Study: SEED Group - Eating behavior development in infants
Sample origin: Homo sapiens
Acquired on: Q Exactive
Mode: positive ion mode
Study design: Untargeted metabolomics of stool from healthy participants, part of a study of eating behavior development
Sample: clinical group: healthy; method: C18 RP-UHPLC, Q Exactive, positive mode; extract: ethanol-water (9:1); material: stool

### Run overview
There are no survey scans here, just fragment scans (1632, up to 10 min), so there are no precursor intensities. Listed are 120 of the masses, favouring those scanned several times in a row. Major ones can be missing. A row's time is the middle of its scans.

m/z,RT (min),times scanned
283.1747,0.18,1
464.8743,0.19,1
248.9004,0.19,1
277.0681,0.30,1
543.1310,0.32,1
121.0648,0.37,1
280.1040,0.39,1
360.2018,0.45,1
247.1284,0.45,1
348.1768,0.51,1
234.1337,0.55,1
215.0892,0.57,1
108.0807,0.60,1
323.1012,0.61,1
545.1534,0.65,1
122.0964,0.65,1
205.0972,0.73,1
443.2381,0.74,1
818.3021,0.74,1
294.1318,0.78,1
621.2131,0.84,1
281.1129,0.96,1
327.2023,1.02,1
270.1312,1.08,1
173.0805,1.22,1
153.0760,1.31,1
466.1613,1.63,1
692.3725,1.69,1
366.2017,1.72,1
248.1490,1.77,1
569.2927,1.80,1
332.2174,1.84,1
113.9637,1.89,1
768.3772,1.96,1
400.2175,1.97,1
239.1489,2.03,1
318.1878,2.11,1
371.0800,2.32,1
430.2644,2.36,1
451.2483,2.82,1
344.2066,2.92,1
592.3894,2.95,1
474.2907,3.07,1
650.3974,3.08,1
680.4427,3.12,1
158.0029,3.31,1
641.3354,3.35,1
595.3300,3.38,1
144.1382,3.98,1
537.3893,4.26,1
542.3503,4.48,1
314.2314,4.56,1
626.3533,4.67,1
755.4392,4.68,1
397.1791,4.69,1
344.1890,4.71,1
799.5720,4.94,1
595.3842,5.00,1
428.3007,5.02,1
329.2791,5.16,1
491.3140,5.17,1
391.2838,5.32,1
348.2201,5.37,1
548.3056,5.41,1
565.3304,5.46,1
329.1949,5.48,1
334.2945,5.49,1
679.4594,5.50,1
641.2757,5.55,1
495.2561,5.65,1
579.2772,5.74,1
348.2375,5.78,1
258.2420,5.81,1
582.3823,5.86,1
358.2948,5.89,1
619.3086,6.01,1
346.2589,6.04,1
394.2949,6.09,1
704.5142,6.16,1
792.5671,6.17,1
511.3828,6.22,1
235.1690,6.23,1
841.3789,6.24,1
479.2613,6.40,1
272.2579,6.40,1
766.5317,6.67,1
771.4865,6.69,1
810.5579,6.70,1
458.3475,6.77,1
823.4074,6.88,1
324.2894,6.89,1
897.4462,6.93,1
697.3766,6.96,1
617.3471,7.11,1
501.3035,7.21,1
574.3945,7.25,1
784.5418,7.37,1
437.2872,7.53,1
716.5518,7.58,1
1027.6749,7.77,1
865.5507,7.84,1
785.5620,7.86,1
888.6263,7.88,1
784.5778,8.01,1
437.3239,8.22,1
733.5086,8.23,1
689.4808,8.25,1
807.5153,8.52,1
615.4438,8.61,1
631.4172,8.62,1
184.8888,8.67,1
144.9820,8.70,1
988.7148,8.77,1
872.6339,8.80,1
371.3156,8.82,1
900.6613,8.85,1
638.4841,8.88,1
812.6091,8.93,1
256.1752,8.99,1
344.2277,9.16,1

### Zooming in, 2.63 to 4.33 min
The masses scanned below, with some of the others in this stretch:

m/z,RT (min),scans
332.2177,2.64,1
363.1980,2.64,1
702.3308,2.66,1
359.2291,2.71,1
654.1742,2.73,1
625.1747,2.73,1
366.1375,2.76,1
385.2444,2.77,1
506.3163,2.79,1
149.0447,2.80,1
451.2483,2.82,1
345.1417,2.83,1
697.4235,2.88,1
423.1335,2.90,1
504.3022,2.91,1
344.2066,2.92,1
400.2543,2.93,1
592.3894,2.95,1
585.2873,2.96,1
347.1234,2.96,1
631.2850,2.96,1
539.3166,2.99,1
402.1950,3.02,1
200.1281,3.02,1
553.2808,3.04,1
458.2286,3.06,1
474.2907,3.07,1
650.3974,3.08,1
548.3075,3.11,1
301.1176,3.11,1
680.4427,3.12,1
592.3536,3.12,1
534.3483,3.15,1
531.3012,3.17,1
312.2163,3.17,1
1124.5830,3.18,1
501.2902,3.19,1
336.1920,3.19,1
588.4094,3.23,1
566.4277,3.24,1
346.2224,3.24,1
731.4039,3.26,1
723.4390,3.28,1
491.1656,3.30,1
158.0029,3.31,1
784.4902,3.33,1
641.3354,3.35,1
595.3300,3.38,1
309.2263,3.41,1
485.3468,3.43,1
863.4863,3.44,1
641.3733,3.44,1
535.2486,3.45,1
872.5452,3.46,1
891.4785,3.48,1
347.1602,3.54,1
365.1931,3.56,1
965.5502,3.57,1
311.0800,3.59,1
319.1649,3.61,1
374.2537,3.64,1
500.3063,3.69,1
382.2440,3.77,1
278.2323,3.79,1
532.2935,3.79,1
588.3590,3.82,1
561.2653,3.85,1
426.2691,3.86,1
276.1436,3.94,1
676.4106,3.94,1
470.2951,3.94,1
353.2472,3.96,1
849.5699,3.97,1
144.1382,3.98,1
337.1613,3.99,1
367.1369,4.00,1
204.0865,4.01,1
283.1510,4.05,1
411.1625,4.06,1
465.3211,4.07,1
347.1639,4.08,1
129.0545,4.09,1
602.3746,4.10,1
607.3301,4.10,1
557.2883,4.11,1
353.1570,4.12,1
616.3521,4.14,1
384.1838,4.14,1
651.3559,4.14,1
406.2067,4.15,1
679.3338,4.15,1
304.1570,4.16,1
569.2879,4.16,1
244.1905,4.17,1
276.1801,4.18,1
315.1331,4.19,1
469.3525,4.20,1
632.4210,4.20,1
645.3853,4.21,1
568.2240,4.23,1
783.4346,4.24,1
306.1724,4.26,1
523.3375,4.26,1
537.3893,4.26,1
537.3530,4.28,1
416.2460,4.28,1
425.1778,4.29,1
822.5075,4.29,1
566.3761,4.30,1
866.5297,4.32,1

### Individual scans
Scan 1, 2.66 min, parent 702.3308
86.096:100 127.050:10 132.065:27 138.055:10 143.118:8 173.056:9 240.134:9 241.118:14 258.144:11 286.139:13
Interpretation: Likely formula C29H47N7O13 ([M+H]+, ion C29H48N7O13+).
Fragment ions: 86.096 = C5H12N+; 127.050 = C5H7N2O2+; 132.065 = C5H10NO3+; 138.055 = C7H8NO2+; 143.118 = C7H15N2O+; 173.056 = C6H9N2O4+; 240.134 = C11H18N3O3+; 241.118 = C11H17N2O4+; 258.144 = C11H20N3O4+; 286.139 = C12H20N3O5+

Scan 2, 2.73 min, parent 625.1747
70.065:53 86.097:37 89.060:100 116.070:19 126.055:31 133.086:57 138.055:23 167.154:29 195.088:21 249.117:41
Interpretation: Small ions: 167.154 C10H19N2+, 138.055 C7H8NO2+, 126.055 C6H8NO2+, 116.070 C5H10NO2+, 89.060 C4H9O2+, 86.097 C5H12N+, 70.065 C4H8N+. No formula scored well. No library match.

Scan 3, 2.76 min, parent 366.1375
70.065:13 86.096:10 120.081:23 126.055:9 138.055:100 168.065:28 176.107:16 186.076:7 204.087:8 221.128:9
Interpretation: [M+H-H2O]+ of C14H25NO11; probably Gal.beta.1-4GlcNAc, CC(=O)NC1C(O)OC(CO)C(OC2OC(CO)C(O)C(O)C2O)C1O or a near isomer.
Structure candidates for C14H25NO11 [M+H-H2O]+, most likely first: Gal.beta.1-4GlcNAc, CC(=O)NC1C(O)OC(CO)C(OC2OC(CO)C(O)C(O)C2O)C1O, p=30%; Glycan Lacto-N-biose, CC(=O)NC1C(O)OC(CO)C(O)C1OC1OC(CO)C(O)C(O)C1O, p=6%; something else, p=64%
Fragment ions: 70.065 = C4H8N+; 86.096 = C5H12N+; 120.081 = C8H10N+; 126.055 = C6H8NO2+; 138.055 = C7H8NO2+; 168.065 = C8H10NO3+; 176.107 = C11H14NO+; 186.076 = C8H12NO4+; 204.087 = C8H14NO5+

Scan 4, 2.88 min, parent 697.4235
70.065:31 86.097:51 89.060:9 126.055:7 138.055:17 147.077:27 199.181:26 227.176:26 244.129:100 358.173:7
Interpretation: Small ions: 147.077 C5H11N2O3+, 138.055 C7H8NO2+, 126.055 C6H8NO2+, 89.060 C4H9O2+, 86.097 C5H12N+, 70.065 C4H8N+. No formula scored well. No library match.

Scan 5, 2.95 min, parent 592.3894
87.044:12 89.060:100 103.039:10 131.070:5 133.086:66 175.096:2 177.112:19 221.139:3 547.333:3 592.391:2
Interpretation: Likely formula C26H54O13 ([M+NH4]+, ion C26H58NO13+).
Structure candidates for C26H54O13 [M+NH4]+, most likely first: CCOCCOCCOCCOCCOCCOCCOCCOCCOCCOCCOCCOCCO, p=43%; OCCOCCOCCOCCOCCOCCCCOCCOCCOCCOCCOCCOCCO, p=5%; something else, p=52%
Fragment ions: 87.044 = C4H7O2+; 89.060 = C4H9O2+; 103.039 = C4H7O3+; 131.070 = C6H11O3+; 177.112 = C8H17O4+; 592.391 = C26H58NO13+ (precursor)

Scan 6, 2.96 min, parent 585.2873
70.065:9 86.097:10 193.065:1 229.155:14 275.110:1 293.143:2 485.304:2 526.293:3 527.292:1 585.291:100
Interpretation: Small ions: 86.097 C5H12N+, 70.065 C4H8N+. No formula scored well. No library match.

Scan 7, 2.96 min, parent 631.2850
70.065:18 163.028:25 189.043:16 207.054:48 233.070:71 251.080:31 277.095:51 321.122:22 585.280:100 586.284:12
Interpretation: Losses from the precursor: CH2O2 to 585.280. Small ions: 70.065 C4H8N+. No formula scored well. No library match.

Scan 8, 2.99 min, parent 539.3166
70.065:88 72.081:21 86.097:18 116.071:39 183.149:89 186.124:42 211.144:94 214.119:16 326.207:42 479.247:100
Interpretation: Likely formula C25H42N6O7 ([M+H]+, ion C25H43N6O7+).
Structure candidates for C25H42N6O7 [M+H]+, most likely first: CCC(C)C(NC(=O)C1CCCN1C(=O)C(NC(=O)C(N)CC(N)=O)C(C)C)C(=O)N1CCCC1C(=O)O (in silico), p=8%; CC(C)CC(NC(=O)C1CCCN1C(=O)C(NC(=O)C(N)CC(N)=O)C(C)C)C(=O)N1CCCC1C(=O)O (in silico), p=5%; something else, p=87%
Fragment ions: 70.065 = C4H8N+; 72.081 = C4H10N+; 86.097 = C5H12N+; 116.071 = C5H10NO2+; 183.149 = C10H19N2O+; 186.124 = C8H16N3O2+; 211.144 = C11H19N2O2+; 214.119 = C9H16N3O3+; 326.207 = C16H28N3O4+

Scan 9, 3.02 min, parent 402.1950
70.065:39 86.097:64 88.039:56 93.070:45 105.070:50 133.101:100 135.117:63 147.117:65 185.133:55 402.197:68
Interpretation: Formula candidates: C19H32NO6S+, score 0.56. If right, neutral C19H31NO6S, [M+H]+. Under C19H32NO6S+: fragment formulas: 185.133 C14H17+, 147.117 C11H15+, 135.117 C10H15+, 105.070 C8H9+, 93.070 C7H9+, 88.039 C3H6NO2+, 86.097 C5H12N+, 70.065 C4H8N+. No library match.

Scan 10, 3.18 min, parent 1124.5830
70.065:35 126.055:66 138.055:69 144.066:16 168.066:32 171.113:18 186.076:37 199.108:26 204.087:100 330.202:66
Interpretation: Small ions: 171.113 C8H15N2O2+, 168.066 C8H10NO3+, 144.066 C6H10NO3+, 138.055 C7H8NO2+, 126.055 C6H8NO2+, 70.065 C4H8N+. No formula scored well. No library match.

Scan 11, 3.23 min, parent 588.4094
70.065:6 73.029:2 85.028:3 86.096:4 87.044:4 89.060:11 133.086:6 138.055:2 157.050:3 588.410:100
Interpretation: Small ions: 138.055 C7H8NO2+, 89.060 C4H9O2+, 87.044 C4H7O2+, 86.096 C5H12N+, 85.028 C4H5O2+, 73.029 C3H5O2+, 70.065 C4H8N+. No formula scored well. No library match.

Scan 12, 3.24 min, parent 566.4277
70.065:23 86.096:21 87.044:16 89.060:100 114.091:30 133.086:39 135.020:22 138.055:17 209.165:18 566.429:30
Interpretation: Small ions: 138.055 C7H8NO2+, 114.091 C6H12NO+, 89.060 C4H9O2+, 87.044 C4H7O2+, 86.096 C5H12N+, 70.065 C4H8N+. No formula scored well. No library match.

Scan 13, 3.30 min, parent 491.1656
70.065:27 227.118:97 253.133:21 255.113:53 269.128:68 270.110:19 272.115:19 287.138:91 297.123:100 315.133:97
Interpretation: Losses from the precursor: C6H8O6 to 315.133. Formula candidates: C23H27N2O10+, score 0.58. Under C23H27N2O10+: fragment formulas: 315.133 C17H19N2O4+, 297.123 C17H17N2O3+, 287.138 C16H19N2O3+, 269.128 C16H17N2O2+, 255.113 C15H15N2O2+, 253.133 C16H17N2O+, 227.118 C14H15N2O+, 70.065 C4H8N+. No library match.

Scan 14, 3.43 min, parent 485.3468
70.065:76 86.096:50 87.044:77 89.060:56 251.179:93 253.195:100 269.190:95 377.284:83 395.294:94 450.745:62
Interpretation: Small ions: 89.060 C4H9O2+, 87.044 C4H7O2+, 86.096 C5H12N+, 70.065 C4H8N+. No formula scored well. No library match.

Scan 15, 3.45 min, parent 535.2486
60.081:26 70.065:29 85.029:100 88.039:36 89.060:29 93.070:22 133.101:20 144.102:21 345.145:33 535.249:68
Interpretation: Formula candidates: C23H39N2O12+, score 0.58. Under C23H39N2O12+: fragment formulas: 144.102 C7H14NO2+, 93.070 C7H9+, 89.060 C4H9O2+, 88.039 C3H6NO2+, 85.029 C4H5O2+, 70.065 C4H8N+, 60.081 C3H10N+. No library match.

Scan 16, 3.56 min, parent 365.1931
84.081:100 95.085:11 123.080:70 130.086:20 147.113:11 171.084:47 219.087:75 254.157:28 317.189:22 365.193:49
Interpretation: Likely formula C16H32N2O3S2 ([M+H]+, ion C16H33N2O3S2+).
Structure candidates for C16H32N2O3S2 [M+H]+, most likely first: CSCCC(CCCCC(=O)NCCCCC(N)C(=O)O)SC (in silico), p=18%; something else, p=82%
Fragment ions: 84.081 = C5H10N+; 95.085 = C7H11+; 123.080 = C8H11O+; 130.086 = C6H12NO2+; 147.113 = C6H15N2O2+; 171.084 = C9H15OS+; 219.087 = C10H19OS2+; 254.157 = C14H24NOS+; 317.189 = C15H29N2O3S+ (loss of CH4S); 365.193 = C16H33N2O3S2+ (precursor)

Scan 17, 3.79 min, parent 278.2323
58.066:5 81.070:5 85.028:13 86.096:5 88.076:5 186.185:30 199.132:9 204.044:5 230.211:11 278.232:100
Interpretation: Best ion formula, uncertain: C14H32NO4+.
Fragment ions: 58.066 = C3H8N+; 81.070 = C6H9+; 85.028 = C4H5O2+; 86.096 = C5H12N+; 88.076 = C4H10NO+; 186.185 = C11H24NO+ (loss of C3H8O3); 230.211 = C13H28NO2+ (loss of CH4O2); 278.232 = C14H32NO4+ (precursor)

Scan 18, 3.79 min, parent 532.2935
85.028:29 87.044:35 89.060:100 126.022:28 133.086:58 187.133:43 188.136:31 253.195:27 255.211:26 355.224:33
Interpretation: Best ion formula, uncertain: C26H46NO8S+.
Structure candidates for C26H45NO8S [M+H]+, most likely first: CC(CC(O)C(=O)NCCS(=O)(=O)O)C1CC(O)C2C3C(O)CC4CC(O)CCC4(C)C3CCC12C, p=19%; CC(CC(O)C(=O)NCCS(=O)(=O)O)C1CCC2C3C(O)CC4CC(O)CCC4(C)C3CC(O)C12C, p=3%; something else, p=78%
Fragment ions: 85.028 = C4H5O2+; 87.044 = C4H7O2+; 89.060 = C4H9O2+; 126.022 = C2H8NO3S+; 187.133 = C10H19O3+; 253.195 = C19H25+; 255.211 = C19H27+

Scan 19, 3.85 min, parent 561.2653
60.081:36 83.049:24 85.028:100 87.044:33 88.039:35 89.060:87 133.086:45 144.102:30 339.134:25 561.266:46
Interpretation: Small ions: 144.102 C7H14NO2+, 89.060 C4H9O2+, 88.039 C3H6NO2+, 87.044 C4H7O2+, 85.028 C4H5O2+, 83.049 C5H7O+, 60.081 C3H10N+. Formula candidates: C25H41N2O12+, score 0.35. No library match.

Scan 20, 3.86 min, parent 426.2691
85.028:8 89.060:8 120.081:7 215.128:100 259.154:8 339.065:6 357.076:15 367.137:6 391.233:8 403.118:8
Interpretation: Likely formula C19H36O9 ([M+NH4]+, ion C19H40NO9+). This scan alone may not settle the call.
Structure candidates for C19H36O9 [M+NH4]+, most likely first: O=C(O)CCCCCCCC(=O)OCCOCCOCCOCCOCCO (in silico), p=13%; something else, p=87%
Fragment ions: 85.028 = C4H5O2+; 89.060 = C4H9O2+; 215.128 = C11H19O4+; 391.233 = C19H35O8+ (loss of H2O + NH3)

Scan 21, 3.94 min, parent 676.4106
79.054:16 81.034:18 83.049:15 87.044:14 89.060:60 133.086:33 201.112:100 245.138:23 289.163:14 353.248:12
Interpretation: Small ions: 89.060 C4H9O2+, 87.044 C4H7O2+, 83.049 C5H7O+, 81.034 C5H5O+, 79.054 C6H7+. Formula candidates: C30H62NO15+, score 0.39. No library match.

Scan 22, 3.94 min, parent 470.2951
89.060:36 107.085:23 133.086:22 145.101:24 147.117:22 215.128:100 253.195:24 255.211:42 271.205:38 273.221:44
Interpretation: Likely formula C21H40O10 ([M+NH4]+, ion C21H44NO10+). This scan alone may not settle the call.
Structure candidates for C21H40O10 [M+NH4]+, most likely first: O=C(O)CCCCCCCC(=O)OCCOCCOCCOCCOCCOCCO (in silico), p=17%; something else, p=83%
Fragment ions: 89.060 = C4H9O2+; 107.085 = C8H11+; 145.101 = C11H13+; 147.117 = C11H15+; 215.128 = C11H19O4+; 253.195 = C19H25+; 255.211 = C19H27+; 273.221 = C19H29O+

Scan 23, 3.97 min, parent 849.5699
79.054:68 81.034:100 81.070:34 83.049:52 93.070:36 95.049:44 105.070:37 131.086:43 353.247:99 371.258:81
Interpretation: Best ion formula, uncertain: C48H81O12+.
Fragment ions: 79.054 = C6H7+; 81.034 = C5H5O+; 81.070 = C6H9+; 83.049 = C5H7O+; 93.070 = C7H9+; 95.049 = C6H7O+; 105.070 = C8H9+; 131.086 = C10H11+; 353.247 = C24H33O2+; 371.258 = C24H35O3+

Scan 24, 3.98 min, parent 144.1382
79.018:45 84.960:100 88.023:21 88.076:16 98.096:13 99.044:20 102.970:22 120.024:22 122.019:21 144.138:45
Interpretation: Likely formula C8H17NO ([M+H]+, ion C8H18NO+). Some main peaks are unassigned, so the spectrum may be mixed.

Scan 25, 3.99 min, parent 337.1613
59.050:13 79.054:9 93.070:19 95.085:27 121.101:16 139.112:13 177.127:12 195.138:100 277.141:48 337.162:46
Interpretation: Likely formula C16H26O6 ([M+Na]+, ion C16H26NaO6+).
Fragment ions: 59.050 = C3H7O+; 79.054 = C6H7+; 93.070 = C7H9+; 95.085 = C7H11+; 121.101 = C9H13+; 139.112 = C9H15O+; 177.127 = C12H17O+; 195.138 = C12H19O2+; 277.141 = C14H22NaO4+ (loss of C2H4O2); 337.162 = C16H26NaO6+ (precursor)

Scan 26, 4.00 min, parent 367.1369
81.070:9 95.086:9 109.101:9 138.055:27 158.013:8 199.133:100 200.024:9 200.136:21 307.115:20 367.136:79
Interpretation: Likely formula C16H24O8 ([M+Na]+, ion C16H24NaO8+).
Fragment ions: 81.070 = C6H9+; 95.086 = C7H11+; 109.101 = C8H13+; 199.133 = C11H19O3+; 307.115 = C14H20NaO6+ (loss of C2H4O2); 367.136 = C16H24NaO8+ (precursor)

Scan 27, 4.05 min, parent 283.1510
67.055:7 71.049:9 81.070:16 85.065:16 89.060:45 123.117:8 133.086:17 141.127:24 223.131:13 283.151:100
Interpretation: Best ion formula, uncertain: C13H24NaO5+.
Fragment ions: 67.055 = C5H7+; 71.049 = C4H7O+; 81.070 = C6H9+; 85.065 = C5H9O+; 89.060 = C4H9O2+; 123.117 = C9H15+; 141.127 = C9H17O+; 223.131 = C11H20NaO3+ (loss of C2H4O2); 283.151 = C13H24NaO5+ (precursor)

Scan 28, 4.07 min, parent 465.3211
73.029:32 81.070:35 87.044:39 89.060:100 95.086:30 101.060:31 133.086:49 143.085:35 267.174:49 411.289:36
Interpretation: Losses from the precursor: 3 H2O to 411.289. Small ions: 143.085 C11H11+, 101.060 C5H9O2+, 95.086 C7H11+, 89.060 C4H9O2+, 87.044 C4H7O2+, 81.070 C6H9+, 73.029 C3H5O2+. No formula scored well. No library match.

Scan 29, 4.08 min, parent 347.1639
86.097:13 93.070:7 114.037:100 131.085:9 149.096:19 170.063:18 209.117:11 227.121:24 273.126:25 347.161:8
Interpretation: Best ion formula, uncertain: C15H27N2O5S+. This scan alone may not settle the call.
Fragment ions: 86.097 = C5H12N+; 93.070 = C7H9+; 114.037 = C5H8NS+; 131.085 = C10H11+; 149.096 = C10H13O+; 170.063 = C8H12NOS+; 209.117 = C12H17O3+; 227.121 = C11H19N2OS+; 273.126 = C12H21N2O3S+ (loss of C3H6O2); 347.161 = C15H27N2O5S+ (precursor)

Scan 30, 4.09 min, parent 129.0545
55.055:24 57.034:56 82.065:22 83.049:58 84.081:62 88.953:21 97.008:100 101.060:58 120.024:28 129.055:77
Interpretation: Losses from the precursor: CO to 101.060, CH2O2 to 83.049, C2H2O3 to 55.055. Small ions: 101.060 C5H9O2+, 83.049 C5H7O+, 57.034 C3H5O+, 55.055 C4H7+. No formula scored well. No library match.

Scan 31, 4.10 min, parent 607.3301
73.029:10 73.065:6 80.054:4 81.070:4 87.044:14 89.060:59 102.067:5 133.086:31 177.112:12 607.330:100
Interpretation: Best ion formula, uncertain: C29H51O13+. This scan alone may not settle the call.
Structure candidates for C29H50O13 [M+H]+, most likely first: O=Cc1ccc(OCCOCCOCCOCCOCCOCCOCCOCCOCCOCCOCCO)cc1, p=15%; something else, p=85%
Fragment ions: 73.029 = C3H5O2+; 73.065 = C4H9O+; 81.070 = C6H9+; 87.044 = C4H7O2+; 89.060 = C4H9O2+; 177.112 = C8H17O4+; 607.330 = C29H51O13+ (precursor)

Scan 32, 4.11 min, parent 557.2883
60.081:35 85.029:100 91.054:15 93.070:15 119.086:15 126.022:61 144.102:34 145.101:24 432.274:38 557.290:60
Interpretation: Best ion formula, uncertain: C27H45N2O8S+.
Structure candidates for C27H44N2O8S [M+H]+, most likely first: C[N+](C)(C)CC(CC(=O)[O-])OC(=O)CCCCC=CCC=CCC=CCC=CCC(=O)NCCS(=O)(=O)O (in silico), p=12%; something else, p=88%
Fragment ions: 60.081 = C3H10N+; 85.029 = C4H5O2+; 91.054 = C7H7+; 93.070 = C7H9+; 119.086 = C9H11+; 126.022 = C2H8NO3S+; 144.102 = C7H14NO2+; 145.101 = C11H13+; 432.274 = C25H38NO5+; 557.290 = C27H45N2O8S+ (precursor)

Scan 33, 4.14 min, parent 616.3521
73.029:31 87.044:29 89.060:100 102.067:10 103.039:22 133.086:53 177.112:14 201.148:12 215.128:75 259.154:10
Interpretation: Small ions: 103.039 C4H7O3+, 89.060 C4H9O2+, 87.044 C4H7O2+, 73.029 C3H5O2+. Formula candidates: C27H54NO14+, score 0.41. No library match.

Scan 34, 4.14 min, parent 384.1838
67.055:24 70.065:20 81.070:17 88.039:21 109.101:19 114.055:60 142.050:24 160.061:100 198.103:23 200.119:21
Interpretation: Best ion formula, uncertain: C19H30NO5S+. This scan alone may not settle the call.
Fragment ions: 67.055 = C5H7+; 70.065 = C4H8N+; 81.070 = C6H9+; 88.039 = C3H6NO2+; 109.101 = C8H13+; 114.055 = C5H8NO2+; 142.050 = C6H8NO3+; 160.061 = C6H10NO4+; 200.119 = C14H16O+•

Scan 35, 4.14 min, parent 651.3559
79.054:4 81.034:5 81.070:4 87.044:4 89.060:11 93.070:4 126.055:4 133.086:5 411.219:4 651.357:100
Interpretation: Small ions: 126.055 C6H8NO2+, 93.070 C7H9+, 89.060 C4H9O2+, 87.044 C4H7O2+, 81.070 C6H9+, 81.034 C5H5O+, 79.054 C6H7+. No formula scored well. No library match.

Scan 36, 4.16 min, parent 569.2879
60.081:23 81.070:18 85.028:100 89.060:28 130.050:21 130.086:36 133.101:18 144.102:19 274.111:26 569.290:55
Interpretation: Small ions: 144.102 C7H14NO2+, 130.086 C6H12NO2+, 130.050 C5H8NO3+, 89.060 C4H9O2+, 85.028 C4H5O2+, 81.070 C6H9+, 60.081 C3H10N+. No formula scored well. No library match.

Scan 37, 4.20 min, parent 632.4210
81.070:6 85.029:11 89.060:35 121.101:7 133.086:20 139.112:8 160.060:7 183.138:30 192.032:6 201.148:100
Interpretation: Small ions: 139.112 C9H15O+, 121.101 C9H13+, 89.060 C4H9O2+, 85.029 C4H5O2+, 81.070 C6H9+. No formula scored well. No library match.

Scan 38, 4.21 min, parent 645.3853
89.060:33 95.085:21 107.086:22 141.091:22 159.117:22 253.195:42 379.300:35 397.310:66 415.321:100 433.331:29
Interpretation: Best ion formula, uncertain: C33H57O12+.
Fragment ions: 89.060 = C4H9O2+; 95.085 = C7H11+; 107.086 = C8H11+; 141.091 = C8H13O2+; 159.117 = C12H15+; 253.195 = C19H25+; 415.321 = C27H43O3+; 433.331 = C27H45O4+

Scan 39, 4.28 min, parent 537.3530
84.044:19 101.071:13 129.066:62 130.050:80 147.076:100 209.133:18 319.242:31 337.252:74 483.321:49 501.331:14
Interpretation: [M+H]+ of Gln-CA (C29H48N2O7); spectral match. CC(CCC(=O)NC(CCC(N)=O)C(=O)O)C1CCC2C3C(O)CC4CC(O)CCC4(C)C3CC(O)C12C Alternative with the same formula: Gln-aMCA (CC(CCC(=O)NC(CCC(N)=O)C(=O)O)C1CCC2C3C(O)C(O)C4CC(O)CCC4(C)C3CCC12C).
Fragment ions: 84.044 = C4H6NO+; 101.071 = C4H9N2O+; 129.066 = C5H9N2O2+; 130.050 = C5H8NO3+; 147.076 = C5H11N2O3+; 209.133 = C16H17+; 483.321 = C29H43N2O4+ (loss of 3 H2O); 501.331 = C29H45N2O5+ (loss of 2 H2O)

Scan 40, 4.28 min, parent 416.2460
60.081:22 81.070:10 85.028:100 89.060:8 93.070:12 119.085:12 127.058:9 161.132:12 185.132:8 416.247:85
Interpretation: Likely formula C21H37NO5S ([M+H]+, ion C21H38NO5S+). This scan alone may not settle the call.
Fragment ions: 60.081 = C3H10N+; 81.070 = C6H9+; 85.028 = C4H5O2+; 93.070 = C7H9+; 119.085 = C9H11+; 127.058 = C7H11S+; 161.132 = C12H17+; 185.132 = C14H17+; 416.247 = C21H38NO5S+ (precursor)

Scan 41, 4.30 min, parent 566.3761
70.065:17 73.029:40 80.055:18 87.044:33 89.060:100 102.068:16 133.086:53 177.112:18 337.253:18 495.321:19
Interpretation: Small ions: 89.060 C4H9O2+, 87.044 C4H7O2+, 73.029 C3H5O2+, 70.065 C4H8N+. No formula scored well. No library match.

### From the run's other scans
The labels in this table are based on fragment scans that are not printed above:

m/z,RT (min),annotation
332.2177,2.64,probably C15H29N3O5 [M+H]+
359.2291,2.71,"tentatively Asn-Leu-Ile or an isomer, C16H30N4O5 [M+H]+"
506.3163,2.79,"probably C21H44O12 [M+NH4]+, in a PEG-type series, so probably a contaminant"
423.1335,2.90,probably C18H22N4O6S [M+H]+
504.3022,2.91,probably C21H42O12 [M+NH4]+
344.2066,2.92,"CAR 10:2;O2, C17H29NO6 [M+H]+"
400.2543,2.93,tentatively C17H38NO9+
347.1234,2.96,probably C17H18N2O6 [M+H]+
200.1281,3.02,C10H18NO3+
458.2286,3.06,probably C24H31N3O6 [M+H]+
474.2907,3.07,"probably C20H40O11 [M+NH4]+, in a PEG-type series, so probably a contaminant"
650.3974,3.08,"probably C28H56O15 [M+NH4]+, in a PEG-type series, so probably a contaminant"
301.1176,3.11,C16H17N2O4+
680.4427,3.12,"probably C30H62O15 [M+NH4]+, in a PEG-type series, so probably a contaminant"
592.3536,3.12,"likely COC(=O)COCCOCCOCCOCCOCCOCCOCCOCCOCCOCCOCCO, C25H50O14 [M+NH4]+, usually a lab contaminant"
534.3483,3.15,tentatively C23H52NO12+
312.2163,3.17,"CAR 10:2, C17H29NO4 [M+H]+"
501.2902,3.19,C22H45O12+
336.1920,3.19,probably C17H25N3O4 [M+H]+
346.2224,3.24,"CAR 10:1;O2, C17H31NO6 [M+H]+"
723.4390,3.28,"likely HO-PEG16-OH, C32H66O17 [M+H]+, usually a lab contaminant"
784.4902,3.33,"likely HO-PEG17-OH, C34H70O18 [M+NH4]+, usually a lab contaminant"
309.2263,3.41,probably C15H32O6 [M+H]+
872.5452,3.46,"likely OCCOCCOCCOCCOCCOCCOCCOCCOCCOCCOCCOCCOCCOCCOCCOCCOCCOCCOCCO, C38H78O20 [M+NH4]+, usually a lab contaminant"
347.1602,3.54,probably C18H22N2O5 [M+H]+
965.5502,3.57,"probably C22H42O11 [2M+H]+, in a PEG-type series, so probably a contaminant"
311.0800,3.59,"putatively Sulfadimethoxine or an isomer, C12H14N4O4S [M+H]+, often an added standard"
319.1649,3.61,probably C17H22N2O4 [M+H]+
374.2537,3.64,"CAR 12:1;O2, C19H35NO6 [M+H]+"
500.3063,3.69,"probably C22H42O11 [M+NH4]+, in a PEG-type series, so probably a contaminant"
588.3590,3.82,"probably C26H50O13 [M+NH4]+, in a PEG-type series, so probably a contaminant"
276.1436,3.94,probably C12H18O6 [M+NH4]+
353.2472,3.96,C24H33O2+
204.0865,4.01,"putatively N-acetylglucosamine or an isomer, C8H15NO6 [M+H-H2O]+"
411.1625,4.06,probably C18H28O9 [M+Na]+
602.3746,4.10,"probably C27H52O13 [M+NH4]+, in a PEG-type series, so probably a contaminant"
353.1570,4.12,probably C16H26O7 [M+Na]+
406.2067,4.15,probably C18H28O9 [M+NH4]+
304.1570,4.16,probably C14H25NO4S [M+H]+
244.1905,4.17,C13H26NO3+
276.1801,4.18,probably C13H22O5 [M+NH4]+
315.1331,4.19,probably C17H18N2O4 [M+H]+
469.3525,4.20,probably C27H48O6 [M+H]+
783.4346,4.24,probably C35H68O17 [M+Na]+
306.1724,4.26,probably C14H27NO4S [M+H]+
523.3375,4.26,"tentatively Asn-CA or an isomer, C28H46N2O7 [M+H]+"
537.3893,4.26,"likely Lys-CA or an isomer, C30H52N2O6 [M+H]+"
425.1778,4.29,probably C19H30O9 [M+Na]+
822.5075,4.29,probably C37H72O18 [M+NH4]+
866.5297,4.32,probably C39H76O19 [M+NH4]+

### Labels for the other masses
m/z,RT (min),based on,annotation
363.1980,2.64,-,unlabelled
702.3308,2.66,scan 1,probably C29H47N7O13 [M+H]+
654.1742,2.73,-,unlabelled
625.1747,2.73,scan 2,unlabelled
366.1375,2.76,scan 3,"likely Gal.beta.1-4GlcNAc or an isomer, C14H25NO11 [M+H-H2O]+"
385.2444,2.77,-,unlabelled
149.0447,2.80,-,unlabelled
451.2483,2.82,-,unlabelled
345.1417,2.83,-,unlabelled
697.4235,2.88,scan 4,unlabelled
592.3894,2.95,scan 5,"probably C26H54O13 [M+NH4]+, in a PEG-type series, so probably a contaminant"
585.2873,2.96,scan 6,unlabelled
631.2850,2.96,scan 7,unlabelled
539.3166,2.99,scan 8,probably C25H42N6O7 [M+H]+
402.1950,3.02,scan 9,unlabelled
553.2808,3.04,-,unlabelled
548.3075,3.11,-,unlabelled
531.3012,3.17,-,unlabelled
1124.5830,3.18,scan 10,unlabelled
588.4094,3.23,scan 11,unlabelled
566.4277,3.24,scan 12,unlabelled
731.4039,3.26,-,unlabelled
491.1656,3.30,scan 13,unlabelled
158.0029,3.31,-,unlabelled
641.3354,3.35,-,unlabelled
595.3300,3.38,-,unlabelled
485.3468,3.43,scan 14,unlabelled
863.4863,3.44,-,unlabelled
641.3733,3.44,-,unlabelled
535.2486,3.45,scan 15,unlabelled
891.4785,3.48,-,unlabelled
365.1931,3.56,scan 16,probably C16H32N2O3S2 [M+H]+
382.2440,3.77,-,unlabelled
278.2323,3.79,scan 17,tentatively C14H32NO4+
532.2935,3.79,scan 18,tentatively C26H46NO8S+
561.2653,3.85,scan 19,unlabelled
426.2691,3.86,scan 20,probably C19H36O9 [M+NH4]+
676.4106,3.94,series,"likely an ethoxylated polymer, one of a series 44.026 Da apart in neutral mass"
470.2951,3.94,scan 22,probably C21H40O10 [M+NH4]+
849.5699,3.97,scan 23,tentatively C48H81O12+
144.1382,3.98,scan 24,probably C8H17NO [M+H]+ (the spectrum may be mixed)
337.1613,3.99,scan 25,probably C16H26O6 [M+Na]+
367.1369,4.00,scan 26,probably C16H24O8 [M+Na]+
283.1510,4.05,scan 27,tentatively C13H24NaO5+
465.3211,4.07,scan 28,unlabelled
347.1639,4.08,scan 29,tentatively C15H27N2O5S+
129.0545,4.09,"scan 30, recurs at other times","unlabelled (perhaps background, or a peak's tail)"
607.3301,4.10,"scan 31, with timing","tentatively C29H51O13+, though it may just be [M+Na]+ of the molecule that gives 602.3746 (C27H52O13)"
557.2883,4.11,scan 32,tentatively C27H45N2O8S+
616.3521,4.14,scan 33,unlabelled
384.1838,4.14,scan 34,tentatively C19H30NO5S+
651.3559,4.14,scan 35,unlabelled
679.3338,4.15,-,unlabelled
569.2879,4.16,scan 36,unlabelled
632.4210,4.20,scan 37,unlabelled
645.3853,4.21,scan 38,tentatively C33H57O12+
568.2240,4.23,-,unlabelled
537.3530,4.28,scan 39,"putatively Gln-CA or an isomer, C29H48N2O7 [M+H]+"
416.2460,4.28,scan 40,probably C21H37NO5S [M+H]+
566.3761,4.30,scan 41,unlabelled